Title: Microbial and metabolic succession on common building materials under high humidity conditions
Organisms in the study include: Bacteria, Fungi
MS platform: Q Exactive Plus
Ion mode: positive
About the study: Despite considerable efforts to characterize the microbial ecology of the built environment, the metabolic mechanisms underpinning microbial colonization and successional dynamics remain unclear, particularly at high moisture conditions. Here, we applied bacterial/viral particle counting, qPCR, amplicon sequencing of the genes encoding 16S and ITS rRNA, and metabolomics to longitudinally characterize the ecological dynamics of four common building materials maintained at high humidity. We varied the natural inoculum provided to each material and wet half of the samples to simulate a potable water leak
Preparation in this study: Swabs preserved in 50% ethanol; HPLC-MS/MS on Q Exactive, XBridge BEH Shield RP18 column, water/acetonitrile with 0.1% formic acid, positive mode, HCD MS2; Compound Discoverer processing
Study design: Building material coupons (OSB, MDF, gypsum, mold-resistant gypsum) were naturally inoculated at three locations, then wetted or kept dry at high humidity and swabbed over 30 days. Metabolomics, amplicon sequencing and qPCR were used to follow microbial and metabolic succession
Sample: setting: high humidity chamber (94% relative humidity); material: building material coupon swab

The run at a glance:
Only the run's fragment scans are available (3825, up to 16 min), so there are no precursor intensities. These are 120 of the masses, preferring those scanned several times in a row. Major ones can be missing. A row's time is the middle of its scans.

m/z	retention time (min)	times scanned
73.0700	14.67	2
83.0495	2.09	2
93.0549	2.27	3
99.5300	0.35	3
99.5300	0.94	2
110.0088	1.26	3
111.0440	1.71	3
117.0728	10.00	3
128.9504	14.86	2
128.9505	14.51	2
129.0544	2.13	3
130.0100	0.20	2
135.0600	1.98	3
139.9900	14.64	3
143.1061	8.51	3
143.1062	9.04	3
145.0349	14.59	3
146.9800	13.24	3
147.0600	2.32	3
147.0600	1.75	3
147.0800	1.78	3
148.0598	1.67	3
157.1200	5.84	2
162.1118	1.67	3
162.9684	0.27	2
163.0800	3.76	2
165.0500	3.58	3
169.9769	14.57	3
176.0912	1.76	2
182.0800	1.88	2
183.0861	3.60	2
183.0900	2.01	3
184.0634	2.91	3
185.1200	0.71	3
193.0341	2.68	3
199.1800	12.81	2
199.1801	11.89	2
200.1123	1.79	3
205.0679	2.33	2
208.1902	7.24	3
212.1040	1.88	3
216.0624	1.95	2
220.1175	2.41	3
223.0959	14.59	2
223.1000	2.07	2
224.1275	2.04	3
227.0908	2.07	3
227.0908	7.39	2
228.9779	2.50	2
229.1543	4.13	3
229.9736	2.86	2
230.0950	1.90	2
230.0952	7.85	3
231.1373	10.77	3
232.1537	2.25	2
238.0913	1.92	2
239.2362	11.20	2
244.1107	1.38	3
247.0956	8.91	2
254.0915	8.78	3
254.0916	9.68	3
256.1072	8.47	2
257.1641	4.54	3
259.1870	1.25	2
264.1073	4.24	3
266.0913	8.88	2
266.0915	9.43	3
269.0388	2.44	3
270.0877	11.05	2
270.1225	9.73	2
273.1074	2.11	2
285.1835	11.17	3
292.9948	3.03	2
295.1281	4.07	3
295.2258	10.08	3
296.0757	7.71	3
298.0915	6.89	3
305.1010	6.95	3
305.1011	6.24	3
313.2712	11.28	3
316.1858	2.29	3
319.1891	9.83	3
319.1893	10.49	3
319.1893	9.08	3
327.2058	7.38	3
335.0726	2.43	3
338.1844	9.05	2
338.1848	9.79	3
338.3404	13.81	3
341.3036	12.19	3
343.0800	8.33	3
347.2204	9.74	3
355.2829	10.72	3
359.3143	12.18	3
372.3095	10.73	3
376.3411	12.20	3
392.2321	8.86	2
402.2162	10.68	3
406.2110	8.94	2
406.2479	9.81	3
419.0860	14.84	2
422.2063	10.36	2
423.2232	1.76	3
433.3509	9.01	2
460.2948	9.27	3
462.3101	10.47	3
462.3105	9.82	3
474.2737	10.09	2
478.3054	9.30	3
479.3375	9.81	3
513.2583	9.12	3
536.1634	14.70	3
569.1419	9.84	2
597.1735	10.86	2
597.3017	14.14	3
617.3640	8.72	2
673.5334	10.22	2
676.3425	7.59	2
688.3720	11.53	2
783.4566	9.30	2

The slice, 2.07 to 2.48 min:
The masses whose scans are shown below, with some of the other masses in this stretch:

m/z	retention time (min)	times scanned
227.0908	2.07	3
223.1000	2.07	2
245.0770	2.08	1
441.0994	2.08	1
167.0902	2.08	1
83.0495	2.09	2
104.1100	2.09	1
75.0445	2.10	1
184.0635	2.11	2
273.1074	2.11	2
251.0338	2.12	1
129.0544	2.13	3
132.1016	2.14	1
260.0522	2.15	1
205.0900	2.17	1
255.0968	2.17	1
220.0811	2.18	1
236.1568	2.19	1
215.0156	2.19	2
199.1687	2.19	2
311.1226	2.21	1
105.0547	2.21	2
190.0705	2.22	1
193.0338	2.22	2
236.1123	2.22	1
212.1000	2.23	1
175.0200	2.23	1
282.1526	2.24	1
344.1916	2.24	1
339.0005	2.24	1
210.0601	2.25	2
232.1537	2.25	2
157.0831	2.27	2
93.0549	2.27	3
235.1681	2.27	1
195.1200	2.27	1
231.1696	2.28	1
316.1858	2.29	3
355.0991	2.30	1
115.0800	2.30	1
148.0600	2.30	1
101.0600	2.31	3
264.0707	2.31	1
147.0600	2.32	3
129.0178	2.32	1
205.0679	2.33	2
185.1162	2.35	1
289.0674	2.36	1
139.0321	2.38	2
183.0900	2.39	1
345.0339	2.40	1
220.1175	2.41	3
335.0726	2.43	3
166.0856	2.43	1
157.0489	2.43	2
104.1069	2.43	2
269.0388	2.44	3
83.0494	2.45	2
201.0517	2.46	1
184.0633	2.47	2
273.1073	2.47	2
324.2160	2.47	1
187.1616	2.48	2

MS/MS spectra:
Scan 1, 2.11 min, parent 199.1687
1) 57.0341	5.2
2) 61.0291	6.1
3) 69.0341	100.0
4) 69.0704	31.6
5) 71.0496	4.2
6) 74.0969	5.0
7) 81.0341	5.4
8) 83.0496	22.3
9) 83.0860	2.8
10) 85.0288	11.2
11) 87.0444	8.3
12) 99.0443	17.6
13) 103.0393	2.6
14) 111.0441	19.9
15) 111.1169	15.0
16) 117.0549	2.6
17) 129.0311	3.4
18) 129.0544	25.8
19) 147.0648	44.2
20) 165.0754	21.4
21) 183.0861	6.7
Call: Composition C12H23O2+; not identified further. (p = 0.91).
Fragment ions:
  57.0341 C3H5O+
  61.0291 C2H5O2+
  69.0341 C4H5O+
  69.0704 C5H9+
  71.0496 C4H7O+
  81.0341 C5H5O+
  83.0496 C5H7O+
  85.0288 C4H5O2+
  87.0444 C4H7O2+
  99.0443 C5H7O2+
  111.1169 C8H15+ (C4H8O2 lost)

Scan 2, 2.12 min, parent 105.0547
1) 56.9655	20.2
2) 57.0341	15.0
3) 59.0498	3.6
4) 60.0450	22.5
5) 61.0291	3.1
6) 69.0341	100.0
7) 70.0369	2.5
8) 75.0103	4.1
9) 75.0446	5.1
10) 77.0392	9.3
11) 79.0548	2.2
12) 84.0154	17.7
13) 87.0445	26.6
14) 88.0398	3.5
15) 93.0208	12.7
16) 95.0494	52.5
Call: C4H9O3+; most likely C4H8O3 as [M+H]+. No structure assigned. (p = 0.94).
Fragment ions:
  57.0341 C3H5O+ (CH4O2 lost)
  69.0341 C4H5O+ (2 H2O lost)
  75.0446 C3H7O2+ (CH2O lost)
  87.0445 C4H7O2+ (H2O lost)

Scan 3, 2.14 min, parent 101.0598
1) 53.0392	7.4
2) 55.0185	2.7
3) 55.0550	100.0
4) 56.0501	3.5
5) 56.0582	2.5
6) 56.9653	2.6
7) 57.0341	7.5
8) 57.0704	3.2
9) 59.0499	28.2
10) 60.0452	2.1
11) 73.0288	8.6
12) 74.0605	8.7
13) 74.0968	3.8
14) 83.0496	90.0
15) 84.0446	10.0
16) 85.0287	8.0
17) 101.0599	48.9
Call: C5H9O2+; most likely C5H8O2 as [M+H]+. No structure assigned. (p = 0.98).
Candidates for C5H8O2 [M+H]+, with the chance of each:
  0.35 Acetylacetone, CC(=O)CC(C)=O
  0.10 4-Oxopentanal, CC(=O)CCC=O
  0.09 Glutaraldehyde, O=CCCCC=O
  0.46 something else
Fragment ions:
  53.0392 C4H5+ (CH4O2 lost)
  55.0550 C4H7+ (CH2O2 lost)
  57.0341 C3H5O+ (C2H4O lost)
  59.0499 C3H7O+ (C2H2O lost)
  73.0288 C3H5O2+ (C2H4 lost)
  83.0496 C5H7O+ (H2O lost)
  85.0287 C4H5O2+ (CH4 lost)
  101.0599 precursor

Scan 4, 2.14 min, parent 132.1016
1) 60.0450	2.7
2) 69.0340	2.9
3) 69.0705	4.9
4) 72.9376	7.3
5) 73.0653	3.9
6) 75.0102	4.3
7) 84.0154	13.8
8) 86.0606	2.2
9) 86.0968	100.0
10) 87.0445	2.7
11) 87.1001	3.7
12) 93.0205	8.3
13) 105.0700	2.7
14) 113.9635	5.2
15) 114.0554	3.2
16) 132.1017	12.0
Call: C6H14NO2+; most likely C6H13NO2 as [M+H]+. No structure assigned. (p = 0.93). Class: Carboxylic acids and derivatives.
Candidates for C6H13NO2 [M+H]+, with the chance of each:
  0.17 Leucine, CC(C)CC(N)C(=O)O
  0.83 something else
Fragment ions:
  69.0705 C5H9+ (CH5NO2 lost)
  86.0968 C5H12N+ (CH2O2 lost)
  132.1017 precursor

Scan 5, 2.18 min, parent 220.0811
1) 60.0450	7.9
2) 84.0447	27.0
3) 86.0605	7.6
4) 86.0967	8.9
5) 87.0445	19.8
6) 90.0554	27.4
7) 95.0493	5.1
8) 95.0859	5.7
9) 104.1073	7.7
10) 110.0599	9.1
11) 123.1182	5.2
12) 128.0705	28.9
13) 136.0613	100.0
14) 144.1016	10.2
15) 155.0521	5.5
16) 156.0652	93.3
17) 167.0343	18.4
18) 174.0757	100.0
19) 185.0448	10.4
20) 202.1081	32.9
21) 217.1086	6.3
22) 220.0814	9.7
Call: C8H14NO6+; most likely C8H13NO6 as [M+H]+. No structure assigned. (p = 0.93). Class: Carboxylic acids and derivatives.
Fragment ions:
  60.0450 C2H6NO+
  84.0447 C4H6NO+
  86.0605 C4H8NO+
  86.0967 C5H12N+
  87.0445 C4H7O2+
  90.0554 C3H8NO2+
  95.0493 C6H7O+
  95.0859 C7H11+
  104.1073 C5H14NO+
  110.0599 C6H8NO+
  128.0705 C6H10NO2+ (C2H4O4 lost)
  136.0613 C4H10NO4+ (C4H4O2 lost)
  156.0652 C7H10NO3+ (CH2O2 + H2O lost)
  167.0343 C8H7O4+ (2 H2O + NH3 lost)
  174.0757 C7H12NO4+ (CH2O2 lost)
  185.0448 C8H9O5+ (H2O + NH3 lost)
  220.0814 precursor

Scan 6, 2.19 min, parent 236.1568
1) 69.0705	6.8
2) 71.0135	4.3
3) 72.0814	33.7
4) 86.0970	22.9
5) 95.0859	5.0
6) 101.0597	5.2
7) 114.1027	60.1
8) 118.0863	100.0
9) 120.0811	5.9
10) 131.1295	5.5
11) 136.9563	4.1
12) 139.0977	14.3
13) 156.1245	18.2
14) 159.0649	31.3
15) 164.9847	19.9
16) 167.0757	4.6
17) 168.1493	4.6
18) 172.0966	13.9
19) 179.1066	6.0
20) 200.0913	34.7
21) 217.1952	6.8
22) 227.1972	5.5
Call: Unknown.

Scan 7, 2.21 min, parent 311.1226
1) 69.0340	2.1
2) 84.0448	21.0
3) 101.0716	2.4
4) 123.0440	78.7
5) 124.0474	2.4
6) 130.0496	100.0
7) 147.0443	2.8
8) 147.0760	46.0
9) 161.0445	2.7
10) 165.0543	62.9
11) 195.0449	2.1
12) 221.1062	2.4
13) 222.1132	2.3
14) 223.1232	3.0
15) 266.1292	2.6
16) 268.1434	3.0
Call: C14H19N2O6+; most likely C14H18N2O6 as [M+H]+. No structure assigned. (p = 0.98). Class: Phenylpropanoic acids.
Candidates for C14H18N2O6 [M+H]+, with the chance of each:
  0.14 NC(CCC(=O)NC(CC(=O)O)c1ccc(O)cc1)C(=O)O (in silico)
  0.86 something else
Fragment ions:
  84.0448 C4H6NO+
  123.0440 C7H7O2+
  130.0496 C5H8NO3+
  147.0760 C5H11N2O3+
  165.0543 C9H9O3+

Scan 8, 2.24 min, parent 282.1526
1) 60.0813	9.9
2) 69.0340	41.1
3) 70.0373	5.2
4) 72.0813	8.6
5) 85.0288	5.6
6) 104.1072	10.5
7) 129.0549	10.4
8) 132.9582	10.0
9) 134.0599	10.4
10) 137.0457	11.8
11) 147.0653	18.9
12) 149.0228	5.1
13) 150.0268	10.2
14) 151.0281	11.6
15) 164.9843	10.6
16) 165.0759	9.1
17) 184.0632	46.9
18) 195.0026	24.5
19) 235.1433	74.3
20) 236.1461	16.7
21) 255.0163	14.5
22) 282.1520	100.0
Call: By mass alone: 104.1072 C5H14NO+, 85.0288 C4H5O2+, 72.0813 C4H10N+, 69.0340 C4H5O+, 60.0813 C3H10N+.

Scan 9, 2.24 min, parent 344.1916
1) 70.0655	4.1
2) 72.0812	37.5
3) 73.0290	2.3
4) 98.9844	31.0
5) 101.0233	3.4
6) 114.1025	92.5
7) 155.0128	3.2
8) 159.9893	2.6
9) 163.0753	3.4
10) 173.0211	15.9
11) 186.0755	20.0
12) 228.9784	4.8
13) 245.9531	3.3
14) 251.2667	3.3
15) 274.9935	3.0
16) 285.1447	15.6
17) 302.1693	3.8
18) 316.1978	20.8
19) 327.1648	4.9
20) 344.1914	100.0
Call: C14H26N5O5+; most likely C14H25N5O5 as [M+H]+. No structure assigned. (p = 0.84).
Candidates for C14H25N5O5 [M+H]+, with the chance of each:
  0.17 CC(C)C(NC(=O)C1OC1C(=O)O)C(=O)NCCCCNC(=N)N (in silico)
  0.83 something else
Fragment ions:
  70.0655 C4H8N+
  72.0812 C4H10N+
  114.1025 C5H12N3+
  186.0755 C8H12NO4+
  285.1447 C13H21N2O5+ (CH5N3 lost)
  316.1978 C13H26N5O4+ (CO lost)
  327.1648 C14H23N4O5+ (NH3 lost)
  344.1914 precursor

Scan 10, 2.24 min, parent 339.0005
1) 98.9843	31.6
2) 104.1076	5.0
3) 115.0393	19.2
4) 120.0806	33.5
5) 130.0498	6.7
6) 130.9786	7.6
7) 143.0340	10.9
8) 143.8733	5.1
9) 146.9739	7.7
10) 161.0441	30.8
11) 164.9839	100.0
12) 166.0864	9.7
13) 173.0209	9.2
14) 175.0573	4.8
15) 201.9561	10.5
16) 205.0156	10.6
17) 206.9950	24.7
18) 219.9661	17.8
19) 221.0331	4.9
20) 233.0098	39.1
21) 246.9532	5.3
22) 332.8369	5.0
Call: Probably not a sample metabolite as such: iron adduct ion, FeC9H15O10+. A better scan would help confirm this. (p = 0.87)

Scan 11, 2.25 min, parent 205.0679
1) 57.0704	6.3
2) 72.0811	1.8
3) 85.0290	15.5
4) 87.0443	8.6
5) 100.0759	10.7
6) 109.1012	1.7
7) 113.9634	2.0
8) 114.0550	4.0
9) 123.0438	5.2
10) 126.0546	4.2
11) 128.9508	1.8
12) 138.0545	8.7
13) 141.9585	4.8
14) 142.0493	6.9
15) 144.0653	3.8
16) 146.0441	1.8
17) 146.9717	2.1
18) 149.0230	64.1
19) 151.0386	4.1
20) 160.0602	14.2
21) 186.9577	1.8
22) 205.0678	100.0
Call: Best ion formula, uncertain: C6H14NaO6+.

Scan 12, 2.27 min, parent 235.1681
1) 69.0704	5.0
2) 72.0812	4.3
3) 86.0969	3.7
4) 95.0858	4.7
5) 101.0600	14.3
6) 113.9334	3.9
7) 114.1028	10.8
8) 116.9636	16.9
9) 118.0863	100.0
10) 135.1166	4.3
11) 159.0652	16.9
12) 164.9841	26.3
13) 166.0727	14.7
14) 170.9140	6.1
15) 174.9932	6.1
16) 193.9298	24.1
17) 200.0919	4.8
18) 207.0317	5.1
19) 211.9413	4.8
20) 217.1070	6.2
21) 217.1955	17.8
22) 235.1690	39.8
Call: Best ion formula, uncertain: C15H23O2+. A better scan would help confirm this. Much of the strong signal is not assigned to this ion.

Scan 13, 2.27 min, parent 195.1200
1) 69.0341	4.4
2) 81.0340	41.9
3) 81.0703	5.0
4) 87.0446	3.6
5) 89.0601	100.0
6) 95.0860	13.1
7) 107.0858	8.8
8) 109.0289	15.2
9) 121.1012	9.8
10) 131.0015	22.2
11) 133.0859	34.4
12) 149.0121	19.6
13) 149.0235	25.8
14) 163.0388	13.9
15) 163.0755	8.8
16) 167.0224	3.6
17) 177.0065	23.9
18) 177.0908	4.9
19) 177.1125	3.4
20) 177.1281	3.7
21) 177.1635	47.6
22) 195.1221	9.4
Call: By mass alone: 121.1012 C9H13+, 107.0858 C8H11+, 95.0860 C7H11+, 81.0703 C6H9+.

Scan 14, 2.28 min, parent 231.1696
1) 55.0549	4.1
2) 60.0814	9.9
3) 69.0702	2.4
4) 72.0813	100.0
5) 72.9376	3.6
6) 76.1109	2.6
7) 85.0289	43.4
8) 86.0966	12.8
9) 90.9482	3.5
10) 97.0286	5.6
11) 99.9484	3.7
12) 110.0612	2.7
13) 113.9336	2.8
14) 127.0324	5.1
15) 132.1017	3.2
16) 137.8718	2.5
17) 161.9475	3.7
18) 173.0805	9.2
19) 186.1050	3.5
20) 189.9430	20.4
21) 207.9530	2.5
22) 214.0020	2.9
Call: C11H23N2O3+; most likely C11H22N2O3 as [M+H]+. No structure assigned. (p = 0.95). Class: Carboxylic acids and derivatives.
Candidates for C11H22N2O3 [M+H]+, with the chance of each:
  0.07 Valylleucine, CC(C)CC(NC(=O)C(N)C(C)C)C(=O)O
  0.07 ValylIsoleucine, CCC(C)C(NC(=O)C(N)C(C)C)C(=O)O
  0.86 something else
Fragment ions:
  55.0549 C4H7+
  60.0814 C3H10N+
  72.0813 C4H10N+
  85.0289 C4H5O2+
  86.0966 C5H12N+
  97.0286 C5H5O2+

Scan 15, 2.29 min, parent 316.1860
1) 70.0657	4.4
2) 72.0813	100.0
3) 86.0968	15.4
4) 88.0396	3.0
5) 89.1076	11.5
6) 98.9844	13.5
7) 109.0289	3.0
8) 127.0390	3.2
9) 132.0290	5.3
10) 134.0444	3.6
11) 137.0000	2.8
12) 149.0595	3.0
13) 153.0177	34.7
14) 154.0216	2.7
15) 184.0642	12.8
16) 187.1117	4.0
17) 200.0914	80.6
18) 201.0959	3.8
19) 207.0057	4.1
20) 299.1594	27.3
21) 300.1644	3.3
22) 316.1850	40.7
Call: Best ion formula, uncertain: C14H26N3O5+. (p = 0.66). Class: Carboxylic acids and derivatives.
Candidates for C14H25N3O5 [M+H]+, with the chance of each:
  0.10 CCC(C)C(NC(=O)C1OC1C(=O)O)C(=O)NCCCCN
  0.08 CC(C)CC(NC(=O)C1OC1C(=O)O)C(=O)NCCCCN
  0.82 something else
Fragment ions:
  70.0657 C4H8N+
  72.0813 C4H10N+
  86.0968 C5H12N+
  89.1076 C4H13N2+
  132.0290 C4H6NO4+
  153.0177 C7H5O4+
  187.1117 C13H15O+
  200.0914 C9H14NO4+
  299.1594 C14H23N2O5+ (NH3 lost)
  316.1850 precursor

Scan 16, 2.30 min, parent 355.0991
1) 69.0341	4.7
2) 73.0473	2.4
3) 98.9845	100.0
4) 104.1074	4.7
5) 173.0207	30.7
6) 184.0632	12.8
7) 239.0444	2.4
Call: Best ion formula, uncertain: C9H24O12P+. Another ion of the same compound would help confirm this. (p = 0.55).
Fragment ions:
  69.0341 C4H5O+
  98.9845 H4O4P+
  173.0207 C3H10O6P+

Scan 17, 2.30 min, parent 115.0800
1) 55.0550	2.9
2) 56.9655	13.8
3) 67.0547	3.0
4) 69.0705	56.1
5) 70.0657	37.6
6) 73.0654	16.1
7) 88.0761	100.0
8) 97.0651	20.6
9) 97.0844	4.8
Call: No annotation.

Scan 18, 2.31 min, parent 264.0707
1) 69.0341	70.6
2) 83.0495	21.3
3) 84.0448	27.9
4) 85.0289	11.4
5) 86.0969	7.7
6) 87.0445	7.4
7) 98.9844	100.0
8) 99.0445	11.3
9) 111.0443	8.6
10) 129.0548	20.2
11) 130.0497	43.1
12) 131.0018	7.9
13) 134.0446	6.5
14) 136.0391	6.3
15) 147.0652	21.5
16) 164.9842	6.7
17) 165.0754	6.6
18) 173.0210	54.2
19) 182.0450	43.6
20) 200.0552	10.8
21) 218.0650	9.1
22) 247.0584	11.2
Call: C9H14NO8+; most likely C9H13NO8 as [M+H]+. No structure assigned. A better scan would help confirm this. (p = 0.89).
Fragment ions:
  69.0341 C4H5O+
  83.0495 C5H7O+
  84.0448 C4H6NO+
  85.0289 C4H5O2+
  86.0969 C5H12N+
  87.0445 C4H7O2+
  99.0445 C5H7O2+
  111.0443 C6H7O2+
  129.0548 C6H9O3+
  130.0497 C5H8NO3+
  134.0446 C4H8NO4+
  136.0391 C7H6NO2+
  147.0652 C6H11O4+
  165.0754 C6H13O5+ (C3HNO3 lost)
  182.0450 C8H8NO4+
  200.0552 C8H10NO5+ (CH2O2 + H2O lost)
  218.0650 C8H12NO6+ (CH2O2 lost)

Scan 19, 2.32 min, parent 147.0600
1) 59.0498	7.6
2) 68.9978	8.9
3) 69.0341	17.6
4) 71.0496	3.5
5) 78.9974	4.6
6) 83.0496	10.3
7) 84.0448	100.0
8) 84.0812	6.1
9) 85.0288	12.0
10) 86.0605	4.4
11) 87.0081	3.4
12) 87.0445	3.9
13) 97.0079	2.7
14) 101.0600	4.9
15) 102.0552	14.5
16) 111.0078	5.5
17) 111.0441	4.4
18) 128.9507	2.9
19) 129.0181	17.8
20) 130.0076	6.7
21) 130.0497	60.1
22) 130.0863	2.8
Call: By mass alone: 84.0812 C5H10N+, 84.0448 C4H6NO+, 83.0496 C5H7O+, 69.0341 C4H5O+, 59.0498 C3H7O+.

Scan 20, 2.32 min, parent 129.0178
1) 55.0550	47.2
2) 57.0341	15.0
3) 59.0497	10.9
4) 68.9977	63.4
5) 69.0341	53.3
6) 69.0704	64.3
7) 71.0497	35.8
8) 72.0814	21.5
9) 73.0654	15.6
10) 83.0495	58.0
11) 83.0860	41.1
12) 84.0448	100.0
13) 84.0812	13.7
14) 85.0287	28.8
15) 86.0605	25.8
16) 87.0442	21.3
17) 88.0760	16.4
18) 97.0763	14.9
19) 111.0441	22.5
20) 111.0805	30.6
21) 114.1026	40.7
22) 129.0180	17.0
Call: Neutral losses: CO2 to 85.0287, C2H4O2 to 68.9977. By mass alone: 85.0287 C4H5O2+, 69.0341 C4H5O+, 57.0341 C3H5O+.

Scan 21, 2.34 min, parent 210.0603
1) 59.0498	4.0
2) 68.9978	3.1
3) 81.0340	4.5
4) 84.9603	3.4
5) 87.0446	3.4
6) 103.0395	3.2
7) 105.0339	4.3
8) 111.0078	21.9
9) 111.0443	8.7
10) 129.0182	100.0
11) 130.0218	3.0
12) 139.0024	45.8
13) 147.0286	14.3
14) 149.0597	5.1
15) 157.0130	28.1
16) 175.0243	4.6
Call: [M+NH4]+ of C6H8O7, probably Citric acid, O=C(O)CC(O)(CC(=O)O)C(=O)O. (p = 0.82).
Candidates for C6H8O7 [M+NH4]+, with the chance of each:
  0.82 Citric acid, O=C(O)CC(O)(CC(=O)O)C(=O)O
  0.18 something else
Fragment ions:
  81.0340 C5H5O+
  111.0078 C5H3O3+
  129.0182 C5H5O4+
  147.0286 C5H7O5+ (CH5NO2 lost)
  157.0130 C6H5O5+ (2 H2O + NH3 lost)
  175.0243 C6H7O6+ (H2O + NH3 lost)

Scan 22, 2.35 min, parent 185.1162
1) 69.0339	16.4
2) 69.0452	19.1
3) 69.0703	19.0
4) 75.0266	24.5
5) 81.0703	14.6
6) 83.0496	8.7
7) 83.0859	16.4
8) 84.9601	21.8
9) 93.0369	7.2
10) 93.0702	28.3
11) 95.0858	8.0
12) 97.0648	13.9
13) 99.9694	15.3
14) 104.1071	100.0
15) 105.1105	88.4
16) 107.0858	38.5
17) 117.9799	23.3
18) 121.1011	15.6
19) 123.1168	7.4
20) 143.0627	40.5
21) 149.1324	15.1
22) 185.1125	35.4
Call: Composition C10H17O3+; not identified further. A better scan would help confirm this. Much of the strong signal is not assigned to this ion.

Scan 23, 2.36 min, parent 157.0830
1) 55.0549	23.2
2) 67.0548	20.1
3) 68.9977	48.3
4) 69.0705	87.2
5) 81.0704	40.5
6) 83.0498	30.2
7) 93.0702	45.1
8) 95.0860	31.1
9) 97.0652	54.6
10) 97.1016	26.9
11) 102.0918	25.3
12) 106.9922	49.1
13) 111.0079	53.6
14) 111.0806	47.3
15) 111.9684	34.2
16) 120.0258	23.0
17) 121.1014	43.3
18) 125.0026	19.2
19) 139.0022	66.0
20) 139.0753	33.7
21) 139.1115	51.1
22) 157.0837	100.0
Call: Best ion formula, uncertain: C6H14NaO3+. A better scan would help confirm this. Much of the strong signal is not assigned to this ion.

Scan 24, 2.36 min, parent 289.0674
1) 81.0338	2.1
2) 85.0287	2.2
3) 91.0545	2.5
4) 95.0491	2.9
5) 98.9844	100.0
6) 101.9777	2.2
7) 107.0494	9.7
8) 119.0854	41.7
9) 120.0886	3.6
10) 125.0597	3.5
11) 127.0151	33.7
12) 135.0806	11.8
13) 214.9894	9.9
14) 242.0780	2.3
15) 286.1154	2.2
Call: C8H18O9P+; most likely C8H17O9P as [M+H]+. No structure assigned. (p = 0.81).
Candidates for C8H17O9P [M+H]+, with the chance of each:
  0.46 ethyl (2,3,4,5,6-pentahydroxycyclohexyl) hydrogen phosphate, CCOP(=O)(O)OC1C(O)C(O)C(O)C(O)C1O
  0.54 something else
Fragment ions:
  98.9844 H4O4P+
  107.0494 C7H7O+
  127.0151 C2H8O4P+

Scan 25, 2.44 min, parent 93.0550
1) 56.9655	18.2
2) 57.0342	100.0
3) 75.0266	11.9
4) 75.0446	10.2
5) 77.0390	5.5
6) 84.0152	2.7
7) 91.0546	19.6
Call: Neutral losses: H2O to 75.0446, 2 H2O to 57.0342. By mass alone: 75.0446 C3H7O2+.

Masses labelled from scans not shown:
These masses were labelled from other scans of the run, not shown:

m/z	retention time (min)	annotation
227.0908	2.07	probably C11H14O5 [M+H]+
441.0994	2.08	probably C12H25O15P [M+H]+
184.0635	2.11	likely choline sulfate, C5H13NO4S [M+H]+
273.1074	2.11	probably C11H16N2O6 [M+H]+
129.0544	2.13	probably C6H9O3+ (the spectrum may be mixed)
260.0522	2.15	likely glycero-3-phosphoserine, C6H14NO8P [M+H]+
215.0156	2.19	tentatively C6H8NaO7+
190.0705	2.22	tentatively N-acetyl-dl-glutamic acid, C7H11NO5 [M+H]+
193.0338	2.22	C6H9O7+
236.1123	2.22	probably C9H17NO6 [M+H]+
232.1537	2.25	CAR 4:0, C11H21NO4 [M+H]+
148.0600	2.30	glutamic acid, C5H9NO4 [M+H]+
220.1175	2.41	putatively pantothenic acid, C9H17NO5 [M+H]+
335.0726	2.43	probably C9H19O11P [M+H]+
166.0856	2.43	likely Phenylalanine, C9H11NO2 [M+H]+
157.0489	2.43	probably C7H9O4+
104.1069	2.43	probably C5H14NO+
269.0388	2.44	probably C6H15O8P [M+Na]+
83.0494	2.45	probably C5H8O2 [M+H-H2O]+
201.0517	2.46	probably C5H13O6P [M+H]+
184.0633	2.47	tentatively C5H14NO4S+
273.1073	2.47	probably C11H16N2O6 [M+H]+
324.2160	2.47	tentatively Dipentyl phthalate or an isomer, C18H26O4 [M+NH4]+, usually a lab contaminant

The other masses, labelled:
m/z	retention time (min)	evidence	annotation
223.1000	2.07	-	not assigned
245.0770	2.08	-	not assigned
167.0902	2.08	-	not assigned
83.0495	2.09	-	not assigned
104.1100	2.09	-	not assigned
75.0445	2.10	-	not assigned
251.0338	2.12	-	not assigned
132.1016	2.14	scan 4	probably C6H13NO2 [M+H]+
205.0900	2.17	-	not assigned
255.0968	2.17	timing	probably [M+H-H2O]+ of the molecule that gives 273.1074 (C11H16N2O6)
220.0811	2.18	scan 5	probably C8H13NO6 [M+H]+
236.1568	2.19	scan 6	not assigned
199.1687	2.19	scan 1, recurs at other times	C12H23O2+ (perhaps background, or a peak's tail)
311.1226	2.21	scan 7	probably C14H18N2O6 [M+H]+
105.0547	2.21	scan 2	probably C4H8O3 [M+H]+
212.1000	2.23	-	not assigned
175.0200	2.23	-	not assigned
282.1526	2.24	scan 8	not assigned
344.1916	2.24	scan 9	probably C14H25N5O5 [M+H]+
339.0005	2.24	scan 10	probably an iron adduct ion
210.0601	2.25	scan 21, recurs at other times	likely Citric acid, C6H8O7 [M+NH4]+ (perhaps background, or a peak's tail)
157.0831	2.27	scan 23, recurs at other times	tentatively C6H14NaO3+ (the spectrum may be mixed) (perhaps background, or a peak's tail)
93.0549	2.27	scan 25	not assigned
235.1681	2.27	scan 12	tentatively C15H23O2+ (the spectrum may be mixed)
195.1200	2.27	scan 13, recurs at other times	not assigned (perhaps background, or a peak's tail)
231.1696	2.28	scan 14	probably C11H22N2O3 [M+H]+
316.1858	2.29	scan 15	tentatively C14H26N3O5+
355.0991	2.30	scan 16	tentatively C9H24O12P+
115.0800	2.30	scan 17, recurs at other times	not assigned (perhaps background, or a peak's tail)
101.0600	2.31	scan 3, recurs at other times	probably C5H8O2 [M+H]+ (perhaps background, or a peak's tail)
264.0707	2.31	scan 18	probably C9H13NO8 [M+H]+
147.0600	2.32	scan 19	not assigned
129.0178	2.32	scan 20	not assigned
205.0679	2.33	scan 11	tentatively C6H14NaO6+
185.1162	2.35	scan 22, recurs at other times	probably C10H17O3+ (the spectrum may be mixed) (perhaps background, or a peak's tail)
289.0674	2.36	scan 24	probably C8H17O9P [M+H]+
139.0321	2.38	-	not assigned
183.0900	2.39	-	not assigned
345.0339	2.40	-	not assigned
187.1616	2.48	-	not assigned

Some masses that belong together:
- At 2.11 min, 2 masses probably come from one molecule, C11H16N2O6: 273.1074 [M+H]+ and 255.0968 [M+H-H2O]+.